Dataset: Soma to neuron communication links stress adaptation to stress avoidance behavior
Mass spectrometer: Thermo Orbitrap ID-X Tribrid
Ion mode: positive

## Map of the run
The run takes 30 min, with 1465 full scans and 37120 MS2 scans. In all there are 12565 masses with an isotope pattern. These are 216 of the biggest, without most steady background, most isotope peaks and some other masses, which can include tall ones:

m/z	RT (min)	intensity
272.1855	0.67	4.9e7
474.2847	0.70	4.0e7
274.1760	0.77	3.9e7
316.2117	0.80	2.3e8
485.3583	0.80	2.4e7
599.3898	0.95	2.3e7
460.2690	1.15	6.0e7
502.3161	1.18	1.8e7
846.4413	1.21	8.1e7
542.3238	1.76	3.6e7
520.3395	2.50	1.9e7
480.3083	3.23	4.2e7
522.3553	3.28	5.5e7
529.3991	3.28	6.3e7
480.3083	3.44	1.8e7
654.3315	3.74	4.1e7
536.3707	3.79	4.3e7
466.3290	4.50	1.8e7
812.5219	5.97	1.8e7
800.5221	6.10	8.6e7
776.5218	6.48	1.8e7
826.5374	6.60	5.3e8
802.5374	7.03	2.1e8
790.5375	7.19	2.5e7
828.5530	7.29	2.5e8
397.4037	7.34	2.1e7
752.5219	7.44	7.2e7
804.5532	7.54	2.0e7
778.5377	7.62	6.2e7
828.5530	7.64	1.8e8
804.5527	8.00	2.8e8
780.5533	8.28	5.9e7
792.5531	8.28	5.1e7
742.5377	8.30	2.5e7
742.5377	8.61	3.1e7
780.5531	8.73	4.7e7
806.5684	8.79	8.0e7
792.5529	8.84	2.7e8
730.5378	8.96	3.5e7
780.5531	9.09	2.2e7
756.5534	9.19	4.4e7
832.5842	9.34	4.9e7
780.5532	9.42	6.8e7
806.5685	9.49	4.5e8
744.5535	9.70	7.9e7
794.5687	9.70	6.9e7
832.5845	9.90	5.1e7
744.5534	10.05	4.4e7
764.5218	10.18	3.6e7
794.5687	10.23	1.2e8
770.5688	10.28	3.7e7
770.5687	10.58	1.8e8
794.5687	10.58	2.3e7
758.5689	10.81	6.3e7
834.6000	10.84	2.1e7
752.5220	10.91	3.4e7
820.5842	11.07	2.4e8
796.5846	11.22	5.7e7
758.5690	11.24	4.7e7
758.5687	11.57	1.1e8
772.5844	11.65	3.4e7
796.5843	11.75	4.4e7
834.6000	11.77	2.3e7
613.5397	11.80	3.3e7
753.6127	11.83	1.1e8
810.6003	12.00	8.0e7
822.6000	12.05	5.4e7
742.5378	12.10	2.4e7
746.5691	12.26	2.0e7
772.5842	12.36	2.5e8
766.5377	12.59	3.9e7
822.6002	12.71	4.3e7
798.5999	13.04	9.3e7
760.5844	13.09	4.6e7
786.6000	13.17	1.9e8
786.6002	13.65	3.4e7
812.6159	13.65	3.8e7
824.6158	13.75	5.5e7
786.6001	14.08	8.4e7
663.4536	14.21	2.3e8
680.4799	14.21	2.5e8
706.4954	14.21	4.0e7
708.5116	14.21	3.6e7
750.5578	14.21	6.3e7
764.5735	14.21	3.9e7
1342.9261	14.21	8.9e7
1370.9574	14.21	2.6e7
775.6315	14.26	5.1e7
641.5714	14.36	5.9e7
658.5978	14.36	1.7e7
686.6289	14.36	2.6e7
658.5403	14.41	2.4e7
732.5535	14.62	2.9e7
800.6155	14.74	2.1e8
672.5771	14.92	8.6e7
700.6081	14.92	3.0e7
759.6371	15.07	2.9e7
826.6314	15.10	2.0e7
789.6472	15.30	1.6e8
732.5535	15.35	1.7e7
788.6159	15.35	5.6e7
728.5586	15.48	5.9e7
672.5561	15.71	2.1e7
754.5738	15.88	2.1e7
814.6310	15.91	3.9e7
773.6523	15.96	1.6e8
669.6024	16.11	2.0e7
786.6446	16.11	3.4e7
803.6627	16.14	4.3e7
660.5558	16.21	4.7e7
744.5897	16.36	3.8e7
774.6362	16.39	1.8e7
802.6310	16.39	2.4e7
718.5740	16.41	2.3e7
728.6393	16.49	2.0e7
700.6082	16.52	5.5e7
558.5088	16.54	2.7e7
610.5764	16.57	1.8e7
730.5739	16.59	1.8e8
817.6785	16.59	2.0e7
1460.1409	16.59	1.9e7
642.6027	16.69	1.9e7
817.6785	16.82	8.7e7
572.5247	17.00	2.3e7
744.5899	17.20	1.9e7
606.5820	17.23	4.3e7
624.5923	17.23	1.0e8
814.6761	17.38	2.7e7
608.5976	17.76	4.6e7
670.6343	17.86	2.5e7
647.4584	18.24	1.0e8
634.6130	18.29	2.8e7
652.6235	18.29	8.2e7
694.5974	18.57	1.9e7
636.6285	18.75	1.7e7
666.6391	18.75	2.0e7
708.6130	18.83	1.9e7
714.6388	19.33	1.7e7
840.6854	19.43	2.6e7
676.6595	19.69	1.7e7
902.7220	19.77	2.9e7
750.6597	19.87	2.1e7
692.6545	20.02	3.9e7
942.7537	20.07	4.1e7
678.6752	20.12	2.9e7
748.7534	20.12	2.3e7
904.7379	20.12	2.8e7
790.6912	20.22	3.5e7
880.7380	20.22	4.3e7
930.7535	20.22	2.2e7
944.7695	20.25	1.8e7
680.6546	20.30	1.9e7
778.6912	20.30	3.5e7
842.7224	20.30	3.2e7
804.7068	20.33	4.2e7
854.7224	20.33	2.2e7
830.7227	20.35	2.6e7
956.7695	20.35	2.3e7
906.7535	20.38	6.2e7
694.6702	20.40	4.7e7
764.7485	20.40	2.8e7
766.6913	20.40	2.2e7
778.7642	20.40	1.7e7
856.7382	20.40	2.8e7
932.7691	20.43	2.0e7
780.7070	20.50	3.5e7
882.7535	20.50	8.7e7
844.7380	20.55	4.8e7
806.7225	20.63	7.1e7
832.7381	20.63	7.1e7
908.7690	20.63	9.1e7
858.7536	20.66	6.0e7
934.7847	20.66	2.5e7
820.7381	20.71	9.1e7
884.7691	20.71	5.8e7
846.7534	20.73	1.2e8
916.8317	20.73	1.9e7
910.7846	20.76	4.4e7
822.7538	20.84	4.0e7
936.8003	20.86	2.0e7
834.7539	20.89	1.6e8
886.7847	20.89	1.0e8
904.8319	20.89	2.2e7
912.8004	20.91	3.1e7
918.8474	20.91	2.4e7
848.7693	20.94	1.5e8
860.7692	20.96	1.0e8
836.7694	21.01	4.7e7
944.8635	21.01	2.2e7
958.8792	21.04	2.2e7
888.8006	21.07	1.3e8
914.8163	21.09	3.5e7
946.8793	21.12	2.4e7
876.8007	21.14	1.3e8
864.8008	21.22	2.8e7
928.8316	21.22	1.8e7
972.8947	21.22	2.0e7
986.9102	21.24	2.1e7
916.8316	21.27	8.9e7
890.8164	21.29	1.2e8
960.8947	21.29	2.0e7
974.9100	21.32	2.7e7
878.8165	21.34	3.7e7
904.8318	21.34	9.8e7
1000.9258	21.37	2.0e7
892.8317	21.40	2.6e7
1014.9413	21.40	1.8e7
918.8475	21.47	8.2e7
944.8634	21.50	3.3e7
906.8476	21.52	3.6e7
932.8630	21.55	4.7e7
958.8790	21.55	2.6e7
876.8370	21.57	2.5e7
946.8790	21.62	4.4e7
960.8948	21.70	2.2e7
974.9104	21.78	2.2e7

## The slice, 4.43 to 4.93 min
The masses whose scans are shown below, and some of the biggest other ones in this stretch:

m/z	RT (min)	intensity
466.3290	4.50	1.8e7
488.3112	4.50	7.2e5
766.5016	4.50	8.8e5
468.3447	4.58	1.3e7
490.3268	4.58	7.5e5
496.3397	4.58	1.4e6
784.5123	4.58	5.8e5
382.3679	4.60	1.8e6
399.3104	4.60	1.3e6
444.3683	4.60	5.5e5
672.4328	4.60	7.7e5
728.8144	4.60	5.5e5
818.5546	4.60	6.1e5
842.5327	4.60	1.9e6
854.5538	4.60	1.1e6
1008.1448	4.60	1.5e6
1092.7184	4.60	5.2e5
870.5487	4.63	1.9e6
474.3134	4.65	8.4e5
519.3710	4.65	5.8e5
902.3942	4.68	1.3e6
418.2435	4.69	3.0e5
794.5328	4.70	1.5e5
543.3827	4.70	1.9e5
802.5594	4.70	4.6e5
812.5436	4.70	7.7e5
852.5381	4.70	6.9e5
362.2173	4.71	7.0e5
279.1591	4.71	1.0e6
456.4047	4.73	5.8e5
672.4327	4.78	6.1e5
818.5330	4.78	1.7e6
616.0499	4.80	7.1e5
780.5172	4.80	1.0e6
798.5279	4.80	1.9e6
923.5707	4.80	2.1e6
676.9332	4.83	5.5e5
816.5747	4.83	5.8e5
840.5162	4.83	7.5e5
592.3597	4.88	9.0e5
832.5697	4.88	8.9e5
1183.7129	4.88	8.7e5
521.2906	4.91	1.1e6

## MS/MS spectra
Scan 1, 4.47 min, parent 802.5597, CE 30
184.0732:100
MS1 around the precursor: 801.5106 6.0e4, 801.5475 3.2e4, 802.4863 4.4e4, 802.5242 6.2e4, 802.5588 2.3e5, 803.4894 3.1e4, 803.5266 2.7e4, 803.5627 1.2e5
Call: Best ion formula, uncertain: C43H81NO10P+.
Annotated peaks: 184.0732 = C5H15NO4P+

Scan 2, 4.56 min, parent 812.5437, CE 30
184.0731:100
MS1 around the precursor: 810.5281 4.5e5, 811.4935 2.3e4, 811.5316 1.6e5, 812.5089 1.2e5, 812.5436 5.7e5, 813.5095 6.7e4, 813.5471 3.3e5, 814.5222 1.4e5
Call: Best ion formula, uncertain: C44H79NO10P+.
Annotated peaks: 184.0731 = C5H15NO4P+

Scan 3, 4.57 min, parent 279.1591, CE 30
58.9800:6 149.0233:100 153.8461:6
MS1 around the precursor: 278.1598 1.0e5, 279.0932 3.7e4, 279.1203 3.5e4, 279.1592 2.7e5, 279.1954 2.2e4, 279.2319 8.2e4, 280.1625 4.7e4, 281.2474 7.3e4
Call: Ion C16H23O4+, likely [M+H]+ of C16H22O4; structure open.
Annotated peaks: 149.0233 = C8H5O3+
Ranked candidates for C16H22O4 [M+H]+: Dibutyl phthalate, CCCCOC(=O)c1ccccc1C(=O)OCCCC 0.34; Diisobutyl phthalate, CC(C)COC(=O)c1ccccc1C(=O)OCC(C)C 0.05; Octyl hydrogen phthalate, CCCCCCCCOC(=O)c1ccccc1C(=O)O 0.04; something else 0.57

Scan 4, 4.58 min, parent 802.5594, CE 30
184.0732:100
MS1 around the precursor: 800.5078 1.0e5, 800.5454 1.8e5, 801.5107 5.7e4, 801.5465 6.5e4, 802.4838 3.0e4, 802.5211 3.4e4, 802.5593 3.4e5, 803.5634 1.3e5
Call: Best ion formula, uncertain: C43H81NO10P+.
Annotated peaks: 184.0732 = C5H15NO4P+

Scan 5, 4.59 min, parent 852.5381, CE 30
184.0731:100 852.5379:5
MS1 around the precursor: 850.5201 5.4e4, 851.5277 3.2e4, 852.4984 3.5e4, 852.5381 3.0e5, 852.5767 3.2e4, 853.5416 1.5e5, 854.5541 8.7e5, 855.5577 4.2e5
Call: Best ion formula, uncertain: C46H79NO11P+.
Annotated peaks: 184.0731 = C5H15NO4P+; 852.5379 = C46H79NO11P+ precursor

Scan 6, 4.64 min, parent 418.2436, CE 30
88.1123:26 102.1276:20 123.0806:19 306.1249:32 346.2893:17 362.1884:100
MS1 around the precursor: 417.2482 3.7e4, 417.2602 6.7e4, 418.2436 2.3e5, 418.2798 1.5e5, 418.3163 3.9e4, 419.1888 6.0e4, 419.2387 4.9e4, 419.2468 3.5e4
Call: By mass alone: 123.0806 C8H11O+, 102.1276 C6H16N+, 88.1123 C5H14N+. No confident formula. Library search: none.

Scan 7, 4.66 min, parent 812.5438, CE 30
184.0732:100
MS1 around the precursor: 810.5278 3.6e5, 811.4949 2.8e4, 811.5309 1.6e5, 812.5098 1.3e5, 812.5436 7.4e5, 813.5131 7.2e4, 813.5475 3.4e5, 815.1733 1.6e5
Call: Best ion formula, uncertain: C44H79NO10P+. Class: Glycerophospholipids.
Annotated peaks: 184.0732 = C5H15NO4P+

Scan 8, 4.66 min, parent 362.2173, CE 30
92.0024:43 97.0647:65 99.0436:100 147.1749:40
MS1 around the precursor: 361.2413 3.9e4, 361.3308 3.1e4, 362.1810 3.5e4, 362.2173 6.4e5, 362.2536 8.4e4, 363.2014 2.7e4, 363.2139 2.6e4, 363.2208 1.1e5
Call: Best ion formula, uncertain: C17H32NO7+.
Annotated peaks: 97.0647 = C6H9O+; 99.0436 = C5H7O2+
Ranked candidates for C17H28O7 [M+NH4]+: [6-oxo-6-(2-prop-2-enoyloxyethoxy)hexyl] 6-hydroxyhexanoate, C=CC(=O)OCCOC(=O)CCCCCOC(=O)CCCCCO 0.44; something else 0.56

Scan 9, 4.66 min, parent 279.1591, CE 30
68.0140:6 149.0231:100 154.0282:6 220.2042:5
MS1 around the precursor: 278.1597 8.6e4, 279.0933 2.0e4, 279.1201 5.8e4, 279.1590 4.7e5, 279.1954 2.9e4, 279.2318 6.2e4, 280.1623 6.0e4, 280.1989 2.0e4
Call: Ion C16H23O4+, likely [M+H]+ of C16H22O4; structure open.
Annotated peaks: 149.0231 = C8H5O3+
Ranked candidates for C16H22O4 [M+H]+: Dibutyl phthalate, CCCCOC(=O)c1ccccc1C(=O)OCCCC 0.34; Octyl hydrogen phthalate, CCCCCCCCOC(=O)c1ccccc1C(=O)O 0.04; Diisobutyl phthalate, CC(C)COC(=O)c1ccccc1C(=O)OCC(C)C 0.04; something else 0.58

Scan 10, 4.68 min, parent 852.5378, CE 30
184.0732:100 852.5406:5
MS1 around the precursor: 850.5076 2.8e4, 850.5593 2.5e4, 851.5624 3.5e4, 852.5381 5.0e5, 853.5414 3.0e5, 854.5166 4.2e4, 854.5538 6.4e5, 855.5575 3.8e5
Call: Best ion formula, uncertain: C46H79NO11P+.
Annotated peaks: 184.0732 = C5H15NO4P+; 852.5406 = C46H79NO11P+ precursor

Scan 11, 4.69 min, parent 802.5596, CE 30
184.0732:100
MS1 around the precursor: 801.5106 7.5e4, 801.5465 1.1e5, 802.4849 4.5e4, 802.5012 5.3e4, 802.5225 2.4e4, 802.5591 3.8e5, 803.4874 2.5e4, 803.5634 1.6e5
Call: Best ion formula, uncertain: C43H81NO10P+.
Annotated peaks: 184.0732 = C5H15NO4P+

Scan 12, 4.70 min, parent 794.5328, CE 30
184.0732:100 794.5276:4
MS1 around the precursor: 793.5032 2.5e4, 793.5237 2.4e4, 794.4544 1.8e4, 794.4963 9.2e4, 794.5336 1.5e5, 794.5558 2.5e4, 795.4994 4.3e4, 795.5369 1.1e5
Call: Probably PC 36:6;O, C44H76NO9P, as [M+H]+.
Annotated peaks: 184.0732 = C5H15NO4P+; 794.5276 = C44H77NO9P+ precursor

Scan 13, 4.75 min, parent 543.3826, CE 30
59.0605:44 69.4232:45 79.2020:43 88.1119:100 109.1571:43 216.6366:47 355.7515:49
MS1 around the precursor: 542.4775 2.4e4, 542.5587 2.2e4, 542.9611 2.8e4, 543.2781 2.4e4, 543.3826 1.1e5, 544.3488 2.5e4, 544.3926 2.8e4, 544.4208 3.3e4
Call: The ion is C29H55N2O5S+. This scan alone may not settle the call. Some main peaks are unassigned, so the spectrum may be mixed.

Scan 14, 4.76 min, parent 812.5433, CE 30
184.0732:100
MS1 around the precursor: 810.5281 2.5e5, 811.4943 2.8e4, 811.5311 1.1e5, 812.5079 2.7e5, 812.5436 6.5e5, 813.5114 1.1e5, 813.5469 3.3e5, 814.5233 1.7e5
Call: The ion is C44H79NO10P+.
Annotated peaks: 184.0732 = C5H15NO4P+

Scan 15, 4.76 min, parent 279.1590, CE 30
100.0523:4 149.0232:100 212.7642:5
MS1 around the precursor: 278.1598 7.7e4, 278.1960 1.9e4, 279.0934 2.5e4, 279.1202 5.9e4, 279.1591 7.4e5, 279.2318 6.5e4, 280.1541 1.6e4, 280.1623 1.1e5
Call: The ion is C16H23O4+.
Annotated peaks: 149.0232 = C8H5O3+
Ranked candidates for C16H22O4 [M+H]+: Dibutyl phthalate, CCCCOC(=O)c1ccccc1C(=O)OCCCC 0.30; Diisobutyl phthalate, CC(C)COC(=O)c1ccccc1C(=O)OCC(C)C 0.04; Octyl hydrogen phthalate, CCCCCCCCOC(=O)c1ccccc1C(=O)O 0.03; something else 0.63

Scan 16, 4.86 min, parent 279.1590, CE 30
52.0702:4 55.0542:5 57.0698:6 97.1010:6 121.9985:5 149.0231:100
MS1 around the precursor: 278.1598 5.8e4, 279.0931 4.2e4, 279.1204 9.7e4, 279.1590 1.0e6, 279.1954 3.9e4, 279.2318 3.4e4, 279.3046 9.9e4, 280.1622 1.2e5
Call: Ion C16H23O4+, likely [M+H]+ of C16H22O4; structure open.
Annotated peaks: 55.0542 = C4H7+; 57.0698 = C4H9+; 97.1010 = C7H13+; 149.0231 = C8H5O3+

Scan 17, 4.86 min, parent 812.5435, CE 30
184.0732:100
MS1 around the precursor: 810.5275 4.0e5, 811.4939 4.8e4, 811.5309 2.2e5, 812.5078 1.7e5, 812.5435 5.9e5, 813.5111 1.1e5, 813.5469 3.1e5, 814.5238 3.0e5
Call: The ion is C44H79NO10P+.
Annotated peaks: 184.0732 = C5H15NO4P+

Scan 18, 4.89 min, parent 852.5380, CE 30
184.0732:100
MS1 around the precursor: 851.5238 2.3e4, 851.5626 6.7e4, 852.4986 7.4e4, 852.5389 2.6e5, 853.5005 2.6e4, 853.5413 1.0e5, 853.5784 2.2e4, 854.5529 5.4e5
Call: Best ion formula, uncertain: C46H79NO11P+. Class: Glycerophospholipids.
Annotated peaks: 184.0732 = C5H15NO4P+

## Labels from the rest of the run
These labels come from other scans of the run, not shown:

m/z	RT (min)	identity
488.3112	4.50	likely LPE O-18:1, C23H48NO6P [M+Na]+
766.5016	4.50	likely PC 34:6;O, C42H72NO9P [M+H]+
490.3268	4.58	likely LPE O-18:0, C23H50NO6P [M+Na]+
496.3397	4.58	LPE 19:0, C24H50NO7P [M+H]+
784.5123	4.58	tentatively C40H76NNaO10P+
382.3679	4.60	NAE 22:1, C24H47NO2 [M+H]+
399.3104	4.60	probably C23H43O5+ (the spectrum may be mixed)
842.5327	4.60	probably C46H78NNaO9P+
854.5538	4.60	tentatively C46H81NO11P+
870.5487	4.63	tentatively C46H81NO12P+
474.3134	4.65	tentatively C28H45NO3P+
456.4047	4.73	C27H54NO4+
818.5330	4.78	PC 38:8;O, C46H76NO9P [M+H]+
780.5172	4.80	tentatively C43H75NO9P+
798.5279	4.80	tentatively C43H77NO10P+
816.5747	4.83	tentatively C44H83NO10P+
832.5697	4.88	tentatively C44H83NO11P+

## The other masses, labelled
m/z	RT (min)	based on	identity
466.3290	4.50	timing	probably [M+H]+ of the molecule that gives 488.3112 (likely LPE O-18:1)
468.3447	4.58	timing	probably [M+H]+ of the molecule that gives 490.3268 (likely LPE O-18:0)
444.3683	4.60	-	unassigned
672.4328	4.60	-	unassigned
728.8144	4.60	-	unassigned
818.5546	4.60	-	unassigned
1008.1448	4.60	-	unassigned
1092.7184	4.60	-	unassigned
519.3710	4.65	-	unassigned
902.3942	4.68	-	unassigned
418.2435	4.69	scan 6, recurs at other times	unassigned (perhaps background, or a peak's tail)
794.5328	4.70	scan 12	likely PC 36:6;O, C44H76NO9P [M+H]+
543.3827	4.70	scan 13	probably C29H55N2O5S+ (the spectrum may be mixed)
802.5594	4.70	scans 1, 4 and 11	tentatively C43H81NO10P+
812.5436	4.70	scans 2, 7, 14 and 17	tentatively C44H79NO10P+
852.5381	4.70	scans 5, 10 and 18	tentatively C46H79NO11P+
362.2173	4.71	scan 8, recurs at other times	tentatively C17H32NO7+ (perhaps background, or a peak's tail)
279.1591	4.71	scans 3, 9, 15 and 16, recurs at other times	probably C16H22O4 [M+H]+ (perhaps background, or a peak's tail)
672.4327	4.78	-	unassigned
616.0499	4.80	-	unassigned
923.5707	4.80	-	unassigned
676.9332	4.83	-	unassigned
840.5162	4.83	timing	probably [M+Na]+ of the molecule that gives 818.5330 (PC 38:8;O)
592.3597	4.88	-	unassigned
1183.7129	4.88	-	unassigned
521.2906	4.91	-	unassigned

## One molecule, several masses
- At 4.50 min, 2 masses probably come from one molecule, likely LPE O-18:1 (C23H48NO6P): 488.3112 [M+Na]+ and 466.3290 [M+H]+.
- At 4.58 min, 2 masses probably come from one molecule, likely LPE O-18:0 (C23H50NO6P): 490.3268 [M+Na]+ and 468.3447 [M+H]+.
- At 4.78 min, 2 masses probably come from one molecule, PC 38:8;O (C46H76NO9P): 818.5330 [M+H]+ and 840.5162 [M+Na]+.